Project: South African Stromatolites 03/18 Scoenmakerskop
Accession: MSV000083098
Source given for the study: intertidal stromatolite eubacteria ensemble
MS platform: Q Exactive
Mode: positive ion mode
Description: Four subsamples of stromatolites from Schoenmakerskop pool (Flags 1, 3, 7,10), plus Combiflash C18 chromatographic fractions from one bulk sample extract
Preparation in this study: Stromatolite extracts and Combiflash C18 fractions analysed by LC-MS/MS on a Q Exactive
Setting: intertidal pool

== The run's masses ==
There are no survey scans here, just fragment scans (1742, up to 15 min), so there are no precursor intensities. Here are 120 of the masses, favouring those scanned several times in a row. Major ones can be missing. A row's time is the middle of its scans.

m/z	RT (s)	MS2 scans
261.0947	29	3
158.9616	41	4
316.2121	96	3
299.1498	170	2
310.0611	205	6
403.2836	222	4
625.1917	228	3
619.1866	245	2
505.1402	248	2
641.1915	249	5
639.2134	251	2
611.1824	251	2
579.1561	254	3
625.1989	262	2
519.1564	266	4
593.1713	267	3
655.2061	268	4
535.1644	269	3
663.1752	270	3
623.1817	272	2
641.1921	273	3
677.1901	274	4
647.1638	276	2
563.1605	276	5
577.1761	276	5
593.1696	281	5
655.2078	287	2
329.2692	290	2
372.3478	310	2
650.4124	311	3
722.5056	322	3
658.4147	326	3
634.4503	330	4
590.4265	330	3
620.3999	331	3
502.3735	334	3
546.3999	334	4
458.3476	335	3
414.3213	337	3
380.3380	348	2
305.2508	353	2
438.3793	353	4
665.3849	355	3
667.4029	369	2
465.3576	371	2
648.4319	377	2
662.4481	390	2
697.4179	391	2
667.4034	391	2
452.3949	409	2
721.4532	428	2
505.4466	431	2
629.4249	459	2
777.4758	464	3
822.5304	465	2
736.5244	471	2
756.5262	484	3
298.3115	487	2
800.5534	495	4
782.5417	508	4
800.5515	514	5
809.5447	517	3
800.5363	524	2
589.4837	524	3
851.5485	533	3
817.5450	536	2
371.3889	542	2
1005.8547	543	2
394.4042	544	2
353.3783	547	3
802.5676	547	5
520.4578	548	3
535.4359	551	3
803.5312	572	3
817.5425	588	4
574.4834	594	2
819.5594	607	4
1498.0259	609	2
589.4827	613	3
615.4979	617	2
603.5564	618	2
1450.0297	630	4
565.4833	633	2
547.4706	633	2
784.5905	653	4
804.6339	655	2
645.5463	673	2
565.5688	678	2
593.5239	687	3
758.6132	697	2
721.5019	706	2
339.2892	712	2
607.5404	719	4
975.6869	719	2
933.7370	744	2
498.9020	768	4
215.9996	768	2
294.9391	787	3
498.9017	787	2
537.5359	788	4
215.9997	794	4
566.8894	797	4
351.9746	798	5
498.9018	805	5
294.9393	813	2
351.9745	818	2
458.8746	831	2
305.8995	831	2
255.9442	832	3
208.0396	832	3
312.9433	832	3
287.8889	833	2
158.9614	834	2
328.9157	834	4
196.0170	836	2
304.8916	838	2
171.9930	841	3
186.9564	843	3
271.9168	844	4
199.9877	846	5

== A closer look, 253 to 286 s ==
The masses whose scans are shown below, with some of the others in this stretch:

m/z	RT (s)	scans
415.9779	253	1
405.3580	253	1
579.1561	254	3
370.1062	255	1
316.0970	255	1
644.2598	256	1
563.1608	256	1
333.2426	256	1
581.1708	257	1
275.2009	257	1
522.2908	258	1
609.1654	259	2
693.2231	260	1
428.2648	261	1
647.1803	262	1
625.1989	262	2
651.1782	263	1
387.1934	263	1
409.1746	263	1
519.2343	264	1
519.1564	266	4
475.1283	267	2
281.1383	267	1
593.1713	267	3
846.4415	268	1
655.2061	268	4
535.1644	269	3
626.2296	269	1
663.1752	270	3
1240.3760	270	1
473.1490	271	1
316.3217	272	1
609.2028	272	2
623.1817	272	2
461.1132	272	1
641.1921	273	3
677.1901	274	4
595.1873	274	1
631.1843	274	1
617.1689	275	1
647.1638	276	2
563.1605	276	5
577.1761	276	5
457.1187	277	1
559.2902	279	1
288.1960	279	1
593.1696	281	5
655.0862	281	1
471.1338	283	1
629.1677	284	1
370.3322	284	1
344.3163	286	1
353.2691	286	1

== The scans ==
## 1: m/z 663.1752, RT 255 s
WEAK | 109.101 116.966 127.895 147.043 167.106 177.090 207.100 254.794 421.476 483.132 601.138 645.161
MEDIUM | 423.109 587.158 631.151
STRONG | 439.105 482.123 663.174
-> Ion formula probably C38H28N2NaO8+. Another ion of the same compound would help confirm this. Estimated probability 0.56.

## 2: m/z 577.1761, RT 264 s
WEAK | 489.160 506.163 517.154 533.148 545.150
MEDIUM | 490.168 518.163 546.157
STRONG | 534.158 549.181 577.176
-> Ion formula probably C37H25N2O5+. Another ion of the same compound would help confirm this. Estimated probability 0.73.

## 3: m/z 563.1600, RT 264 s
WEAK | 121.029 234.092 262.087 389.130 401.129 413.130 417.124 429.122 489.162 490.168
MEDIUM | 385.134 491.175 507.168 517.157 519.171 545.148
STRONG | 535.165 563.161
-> Fragments: 535.165 C35H23N2O4+, 491.175 C34H23N2O2+, 385.134 C27H17N2O+. Ion formula probably C36H23N2O5+. Estimated probability 0.62.

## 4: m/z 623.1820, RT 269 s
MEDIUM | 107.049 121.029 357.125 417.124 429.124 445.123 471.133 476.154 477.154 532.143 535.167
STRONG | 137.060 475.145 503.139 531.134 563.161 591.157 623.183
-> Peaks explained: 531.134 C35H19N2O4+, 503.139 C34H19N2O3+, 137.060 C8H9O2+. Ion formula probably C38H27N2O7+. Estimated probability 0.63.

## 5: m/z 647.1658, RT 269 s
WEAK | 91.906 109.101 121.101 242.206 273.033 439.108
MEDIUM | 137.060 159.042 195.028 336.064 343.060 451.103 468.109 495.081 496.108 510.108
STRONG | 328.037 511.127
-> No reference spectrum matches. Formula: undetermined. Fragments with one fitting formula: 121.101 C9H13+, 109.101 C8H13+.

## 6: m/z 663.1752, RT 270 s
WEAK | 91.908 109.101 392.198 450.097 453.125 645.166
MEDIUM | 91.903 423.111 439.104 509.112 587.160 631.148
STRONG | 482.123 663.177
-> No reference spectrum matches. Ranked ion formulas (unconfirmed): C31H35O14S+, score 0.15. Mass differences fit CH4O to 631.148. Fragments with one fitting formula: 109.101 C8H13+.

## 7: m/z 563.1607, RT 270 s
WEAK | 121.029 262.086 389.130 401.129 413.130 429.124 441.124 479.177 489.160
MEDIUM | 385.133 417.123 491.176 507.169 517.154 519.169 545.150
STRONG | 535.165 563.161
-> Peaks explained: 535.165 C35H23N2O4+, 507.169 C34H23N2O3+, 385.133 C27H17N2O+. Ion formula probably C36H23N2O5+. Estimated probability 0.62.

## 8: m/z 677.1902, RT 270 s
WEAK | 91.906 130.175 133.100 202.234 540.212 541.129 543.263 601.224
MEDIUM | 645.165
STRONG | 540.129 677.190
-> Ion formula probably C39H30N2NaO8+. Another ion of the same compound would help confirm this. Estimated probability 0.87.

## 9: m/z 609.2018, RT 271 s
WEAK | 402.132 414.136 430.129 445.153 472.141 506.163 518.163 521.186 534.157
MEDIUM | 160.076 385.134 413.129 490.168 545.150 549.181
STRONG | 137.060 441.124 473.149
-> Tentatively COC(c1ccc(O)cc1)C1(OC)C(=O)C(=C2C(=O)C(=Cc3ccc(O)cc3)c3[nH]c4ccccc4c32)c2c1[nH]c1ccccc21 or a related isomer (C38H28N2O6, [M+H]+). Estimated probability 0.51.
Ranked candidates for C38H28N2O6 [M+H]+:
COC(c1ccc(O)cc1)C1(OC)C(=O)C(=C2C(=O)C(=Cc3ccc(O)cc3)c3[nH]c4ccccc4c32)c2c1[nH]c1ccccc21, p=41%
something else, p=59%

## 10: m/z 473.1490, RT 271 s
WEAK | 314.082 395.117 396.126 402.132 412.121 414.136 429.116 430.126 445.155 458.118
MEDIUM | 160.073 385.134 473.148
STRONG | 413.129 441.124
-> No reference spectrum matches. Ranked ion formulas (unconfirmed): C22H25N4O6S+, score 0.10. Mass differences fit CH4O to 441.124, C2H4O2 to 413.129.

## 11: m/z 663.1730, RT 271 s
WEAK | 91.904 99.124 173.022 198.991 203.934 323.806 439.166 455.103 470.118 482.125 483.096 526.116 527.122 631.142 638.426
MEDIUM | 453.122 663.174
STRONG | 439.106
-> Ion formula probably C38H28N2NaO8+. Another ion of the same compound would help confirm this. Estimated probability 0.53.

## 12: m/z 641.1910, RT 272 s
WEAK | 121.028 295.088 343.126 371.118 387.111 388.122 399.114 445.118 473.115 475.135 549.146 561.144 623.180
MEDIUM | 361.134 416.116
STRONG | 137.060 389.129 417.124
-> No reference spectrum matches. Ranked ion formulas (unconfirmed): C38H29N2O8+, score 0.09.

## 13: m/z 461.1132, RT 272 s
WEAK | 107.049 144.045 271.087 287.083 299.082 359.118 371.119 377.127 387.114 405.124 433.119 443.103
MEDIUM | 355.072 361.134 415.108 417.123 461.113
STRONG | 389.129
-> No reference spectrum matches. Ranked ion formulas (unconfirmed): C28H17N2O5+, score 0.65; C20H21N4O7S+, score 0.34. The first would be C28H16N2O5 as [M+H]+. If C28H17N2O5+: peaks explained: 433.119 C27H17N2O4+, 417.123 C27H17N2O3+, 415.108 C27H15N2O3+, 389.129 C26H17N2O2+, 361.134 C25H17N2O+, 355.072 C21H11N2O4+. Mass differences fit CO2 to 417.123, CH2O2 to 415.108.

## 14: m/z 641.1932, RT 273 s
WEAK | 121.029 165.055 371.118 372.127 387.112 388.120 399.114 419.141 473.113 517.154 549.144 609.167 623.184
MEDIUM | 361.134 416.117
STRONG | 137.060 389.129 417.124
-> Ion formula probably C38H29N2O8+. Estimated probability 0.67.

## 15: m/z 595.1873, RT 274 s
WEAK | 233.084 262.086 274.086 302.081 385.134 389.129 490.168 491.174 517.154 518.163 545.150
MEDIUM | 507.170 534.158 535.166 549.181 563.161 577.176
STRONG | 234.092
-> Fragments: 577.176 C37H25N2O5+, 563.161 C36H23N2O5+, 549.181 C36H25N2O4+, 535.166 C35H23N2O4+, 507.170 C34H23N2O3+, 234.092 C16H12NO+. C37H27N2O6+; most likely C37H26N2O6 as [M+H]+. No structure assigned. Estimated probability 0.92.

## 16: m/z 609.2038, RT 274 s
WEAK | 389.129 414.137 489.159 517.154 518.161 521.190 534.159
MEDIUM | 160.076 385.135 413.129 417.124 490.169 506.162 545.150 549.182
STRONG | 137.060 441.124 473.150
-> Fragment formulas: 473.150 C30H21N2O4+, 441.124 C29H17N2O3+, 137.060 C8H9O2+. Tentatively COC(c1ccc(O)cc1)C1(OC)C(=O)C(=C2C(=O)C(=Cc3ccc(O)cc3)c3[nH]c4ccccc4c32)c2c1[nH]c1ccccc21 or a related isomer (C38H28N2O6, [M+H]+). Estimated probability 0.51.
Ranked candidates for C38H28N2O6 [M+H]+:
COC(c1ccc(O)cc1)C1(OC)C(=O)C(=C2C(=O)C(=Cc3ccc(O)cc3)c3[nH]c4ccccc4c32)c2c1[nH]c1ccccc21, p=41%
something else, p=59%

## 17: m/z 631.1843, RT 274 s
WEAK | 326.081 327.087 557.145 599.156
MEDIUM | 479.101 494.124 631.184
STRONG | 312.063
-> Elutes with scan 9, and together they fit one molecule, C38H28N2O6, as [M+H]+ there and [M+Na]+ here. That would make the ion C38H28N2NaO6+.

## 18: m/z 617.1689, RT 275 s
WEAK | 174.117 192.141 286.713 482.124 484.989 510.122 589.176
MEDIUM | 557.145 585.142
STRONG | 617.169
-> Elutes with scan 15, and the two masses fit one molecule, C37H26N2O6, as [M+H]+ there and [M+Na]+ here. So this ion is probably C37H26N2NaO6+.

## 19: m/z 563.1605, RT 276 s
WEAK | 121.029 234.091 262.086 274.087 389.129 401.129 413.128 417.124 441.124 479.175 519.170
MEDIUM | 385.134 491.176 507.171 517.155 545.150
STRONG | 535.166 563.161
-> Assigned ions: 535.166 C35H23N2O4+, 507.171 C34H23N2O3+. Ion formula probably C36H23N2O5+. Estimated probability 0.62.

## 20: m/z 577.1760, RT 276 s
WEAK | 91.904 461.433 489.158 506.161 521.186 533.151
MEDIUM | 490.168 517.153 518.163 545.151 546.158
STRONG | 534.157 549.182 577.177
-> Elutes with scan 15, and the two masses fit one molecule, C37H26N2O6, as [M+H]+ there and [M+H-H2O]+ here. Going by this scan only: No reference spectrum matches. Formula: undetermined. Mass differences fit CO to 549.182, CH4O to 545.151, C2H4O2 to 517.153.

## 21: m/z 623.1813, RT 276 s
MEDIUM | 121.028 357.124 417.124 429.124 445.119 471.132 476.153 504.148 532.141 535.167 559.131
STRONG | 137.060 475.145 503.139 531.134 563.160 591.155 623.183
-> Fragment formulas: 591.155 C37H23N2O6+, 563.160 C36H23N2O5+, 531.134 C35H19N2O4+, 503.139 C34H19N2O3+, 475.145 C33H19N2O2+, 137.060 C8H9O2+. Ion formula probably C38H27N2O7+. Estimated probability 0.63.

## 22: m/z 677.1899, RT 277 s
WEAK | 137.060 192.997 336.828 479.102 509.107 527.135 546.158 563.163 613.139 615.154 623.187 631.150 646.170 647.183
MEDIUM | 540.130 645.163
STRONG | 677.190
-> Ion formula probably C39H30N2NaO8+. Another ion of the same compound would help confirm this. Estimated probability 0.88.

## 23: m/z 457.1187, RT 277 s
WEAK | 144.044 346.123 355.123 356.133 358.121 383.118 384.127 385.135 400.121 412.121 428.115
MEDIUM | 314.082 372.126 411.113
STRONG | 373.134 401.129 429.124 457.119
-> C29H17N2O4+; most likely C29H16N2O4 as [M+H]+. No structure assigned. Estimated probability 0.81.

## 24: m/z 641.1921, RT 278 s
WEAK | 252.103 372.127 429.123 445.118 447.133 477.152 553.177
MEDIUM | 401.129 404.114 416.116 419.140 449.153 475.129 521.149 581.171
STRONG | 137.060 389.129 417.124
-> Assigned ions: 417.124 C27H17N2O3+, 137.060 C8H9O2+. Ion formula probably C38H29N2O8+. Estimated probability 0.67.

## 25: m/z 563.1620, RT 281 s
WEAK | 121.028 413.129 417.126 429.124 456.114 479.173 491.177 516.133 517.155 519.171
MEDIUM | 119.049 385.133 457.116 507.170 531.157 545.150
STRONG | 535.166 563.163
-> Ion formula probably C36H23N2O5+. Estimated probability 0.62.

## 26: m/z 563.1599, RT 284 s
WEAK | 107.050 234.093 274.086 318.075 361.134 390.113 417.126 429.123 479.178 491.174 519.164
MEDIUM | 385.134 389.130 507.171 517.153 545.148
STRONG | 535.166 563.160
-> Ion formula probably C36H23N2O5+. Estimated probability 0.62.

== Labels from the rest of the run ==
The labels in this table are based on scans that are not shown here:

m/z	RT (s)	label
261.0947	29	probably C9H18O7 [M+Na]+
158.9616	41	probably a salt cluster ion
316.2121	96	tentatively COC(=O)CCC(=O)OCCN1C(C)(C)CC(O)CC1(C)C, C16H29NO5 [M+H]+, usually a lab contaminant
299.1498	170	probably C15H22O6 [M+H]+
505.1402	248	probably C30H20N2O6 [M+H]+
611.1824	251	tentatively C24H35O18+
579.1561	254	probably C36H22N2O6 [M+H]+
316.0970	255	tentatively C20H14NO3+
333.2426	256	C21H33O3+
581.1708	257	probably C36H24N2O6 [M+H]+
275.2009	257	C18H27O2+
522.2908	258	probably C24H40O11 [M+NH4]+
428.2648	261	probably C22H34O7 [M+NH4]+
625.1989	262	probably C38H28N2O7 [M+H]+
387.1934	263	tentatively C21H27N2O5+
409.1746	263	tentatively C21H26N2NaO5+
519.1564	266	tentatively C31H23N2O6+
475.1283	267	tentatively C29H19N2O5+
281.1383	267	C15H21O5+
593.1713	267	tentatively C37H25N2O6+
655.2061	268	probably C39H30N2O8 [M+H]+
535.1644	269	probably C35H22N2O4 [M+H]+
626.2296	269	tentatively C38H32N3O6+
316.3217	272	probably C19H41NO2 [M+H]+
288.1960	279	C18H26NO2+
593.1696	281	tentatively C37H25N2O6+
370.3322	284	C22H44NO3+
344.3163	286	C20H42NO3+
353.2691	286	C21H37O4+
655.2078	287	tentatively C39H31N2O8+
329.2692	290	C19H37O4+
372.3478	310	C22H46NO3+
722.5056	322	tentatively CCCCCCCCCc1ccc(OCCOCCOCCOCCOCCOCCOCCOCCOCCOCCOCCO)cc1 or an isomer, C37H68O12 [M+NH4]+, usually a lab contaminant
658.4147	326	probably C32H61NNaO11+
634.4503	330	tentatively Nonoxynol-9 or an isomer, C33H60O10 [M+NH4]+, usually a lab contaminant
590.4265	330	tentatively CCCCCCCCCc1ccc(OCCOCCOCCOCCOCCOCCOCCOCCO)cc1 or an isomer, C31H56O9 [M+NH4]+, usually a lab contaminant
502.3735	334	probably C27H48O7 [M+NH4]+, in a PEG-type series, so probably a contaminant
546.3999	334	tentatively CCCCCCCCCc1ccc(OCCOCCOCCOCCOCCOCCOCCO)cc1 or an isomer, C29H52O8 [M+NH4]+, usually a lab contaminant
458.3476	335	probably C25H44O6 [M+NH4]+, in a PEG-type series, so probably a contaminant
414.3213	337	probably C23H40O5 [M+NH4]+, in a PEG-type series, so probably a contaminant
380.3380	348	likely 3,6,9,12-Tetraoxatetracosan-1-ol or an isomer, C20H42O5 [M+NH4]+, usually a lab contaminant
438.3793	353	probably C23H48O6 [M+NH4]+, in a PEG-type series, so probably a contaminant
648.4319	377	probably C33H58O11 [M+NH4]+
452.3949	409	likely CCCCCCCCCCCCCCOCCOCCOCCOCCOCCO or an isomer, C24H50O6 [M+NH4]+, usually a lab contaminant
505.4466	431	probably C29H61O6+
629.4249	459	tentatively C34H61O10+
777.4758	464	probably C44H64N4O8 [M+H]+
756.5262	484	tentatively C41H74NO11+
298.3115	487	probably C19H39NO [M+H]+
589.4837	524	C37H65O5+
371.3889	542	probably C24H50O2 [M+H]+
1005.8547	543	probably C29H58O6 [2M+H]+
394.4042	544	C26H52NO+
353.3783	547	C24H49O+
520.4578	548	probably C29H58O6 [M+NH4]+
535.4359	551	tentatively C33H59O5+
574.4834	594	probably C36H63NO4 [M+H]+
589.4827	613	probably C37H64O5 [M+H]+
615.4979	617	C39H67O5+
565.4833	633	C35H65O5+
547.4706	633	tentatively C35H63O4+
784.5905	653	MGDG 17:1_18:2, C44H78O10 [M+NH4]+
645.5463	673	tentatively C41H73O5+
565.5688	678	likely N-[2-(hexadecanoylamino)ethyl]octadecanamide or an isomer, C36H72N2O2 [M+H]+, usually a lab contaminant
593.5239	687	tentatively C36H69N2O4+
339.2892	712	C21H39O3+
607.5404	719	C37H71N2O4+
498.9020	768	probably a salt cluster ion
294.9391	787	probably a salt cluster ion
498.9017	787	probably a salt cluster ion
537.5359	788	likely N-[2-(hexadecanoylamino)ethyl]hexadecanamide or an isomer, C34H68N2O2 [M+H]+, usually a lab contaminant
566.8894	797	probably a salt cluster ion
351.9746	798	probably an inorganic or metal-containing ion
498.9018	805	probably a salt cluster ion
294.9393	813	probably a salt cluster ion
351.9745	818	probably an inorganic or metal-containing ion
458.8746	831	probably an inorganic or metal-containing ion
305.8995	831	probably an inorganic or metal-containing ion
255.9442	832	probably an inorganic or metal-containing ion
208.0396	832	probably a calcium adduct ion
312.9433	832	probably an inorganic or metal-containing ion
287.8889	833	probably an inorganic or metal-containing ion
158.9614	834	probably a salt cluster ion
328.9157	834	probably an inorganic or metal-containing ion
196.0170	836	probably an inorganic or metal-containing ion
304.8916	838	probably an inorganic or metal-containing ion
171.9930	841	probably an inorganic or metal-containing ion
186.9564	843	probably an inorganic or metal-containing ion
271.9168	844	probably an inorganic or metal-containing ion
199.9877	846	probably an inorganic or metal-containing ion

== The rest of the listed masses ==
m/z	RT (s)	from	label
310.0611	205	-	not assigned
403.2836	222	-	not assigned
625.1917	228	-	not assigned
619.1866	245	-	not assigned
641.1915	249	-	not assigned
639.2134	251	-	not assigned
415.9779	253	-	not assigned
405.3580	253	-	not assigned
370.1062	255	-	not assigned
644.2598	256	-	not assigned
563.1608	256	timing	probably [M+H-H2O]+ of the molecule that gives 581.1708 (C36H24N2O6)
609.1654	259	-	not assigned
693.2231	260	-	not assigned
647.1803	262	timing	probably [M+Na]+ of the molecule that gives 625.1989 (C38H28N2O7)
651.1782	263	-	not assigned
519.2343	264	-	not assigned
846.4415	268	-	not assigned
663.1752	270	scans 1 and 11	tentatively C38H28N2NaO8+
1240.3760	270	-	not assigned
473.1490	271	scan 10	not assigned
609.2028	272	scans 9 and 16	tentatively COC(c1ccc(O)cc1)C1(OC)C(=O)C(=C2C(=O)C(=Cc3ccc(O)cc3)c3[nH]c4ccccc4c32)c2c1[nH]c1ccccc21 or an isomer, C38H28N2O6 [M+H]+
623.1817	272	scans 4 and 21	tentatively C38H27N2O7+
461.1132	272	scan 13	not assigned
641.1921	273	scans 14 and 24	tentatively C38H29N2O8+
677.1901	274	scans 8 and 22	tentatively C39H30N2NaO8+
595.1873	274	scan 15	probably C37H26N2O6 [M+H]+
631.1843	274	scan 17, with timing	probably [M+Na]+ of the molecule that gives 609.2028 (C38H28N2O6)
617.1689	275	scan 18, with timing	probably [M+Na]+ of the molecule that gives 595.1873 (C37H26N2O6)
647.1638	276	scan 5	not assigned
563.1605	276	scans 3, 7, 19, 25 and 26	tentatively C36H23N2O5+
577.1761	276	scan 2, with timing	probably [M+H-H2O]+ of the molecule that gives 595.1873 (C37H26N2O6)
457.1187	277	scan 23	probably C29H16N2O4 [M+H]+
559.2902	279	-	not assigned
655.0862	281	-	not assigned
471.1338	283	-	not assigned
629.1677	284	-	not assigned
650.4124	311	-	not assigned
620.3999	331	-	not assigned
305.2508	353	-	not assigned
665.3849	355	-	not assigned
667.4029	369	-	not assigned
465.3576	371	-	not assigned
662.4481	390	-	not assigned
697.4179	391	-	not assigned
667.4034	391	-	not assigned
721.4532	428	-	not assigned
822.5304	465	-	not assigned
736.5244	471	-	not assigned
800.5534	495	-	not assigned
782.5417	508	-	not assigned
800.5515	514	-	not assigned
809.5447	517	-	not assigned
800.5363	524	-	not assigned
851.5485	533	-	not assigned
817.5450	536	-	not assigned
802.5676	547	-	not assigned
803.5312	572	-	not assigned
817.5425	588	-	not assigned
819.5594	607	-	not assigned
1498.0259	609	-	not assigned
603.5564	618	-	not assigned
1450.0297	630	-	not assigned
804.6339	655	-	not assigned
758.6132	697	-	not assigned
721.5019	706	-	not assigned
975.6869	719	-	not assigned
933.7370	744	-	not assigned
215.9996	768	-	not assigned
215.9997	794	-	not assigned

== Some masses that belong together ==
- At 257 s, 2 masses probably come from one molecule, C36H24N2O6: 581.1708 [M+H]+ and 563.1608 [M+H-H2O]+.
- At 262 s, 2 masses probably come from one molecule, C38H28N2O7: 625.1989 [M+H]+ and 647.1803 [M+Na]+.
- At 272 s, 2 masses probably come from one molecule, tentatively COC(c1ccc(O)cc1)C1(OC)C(=O)C(=C2C(=O)C(=Cc3ccc(O)cc3)c3[nH]c4ccccc4c32)c2c1[nH]c1ccccc21 or an isomer (C38H28N2O6): 609.2028 [M+H]+ and 631.1843 [M+Na]+.
- At 274 s, 3 masses probably come from one molecule, C37H26N2O6: 595.1873 [M+H]+, 617.1689 [M+Na]+ and 577.1761 [M+H-H2O]+.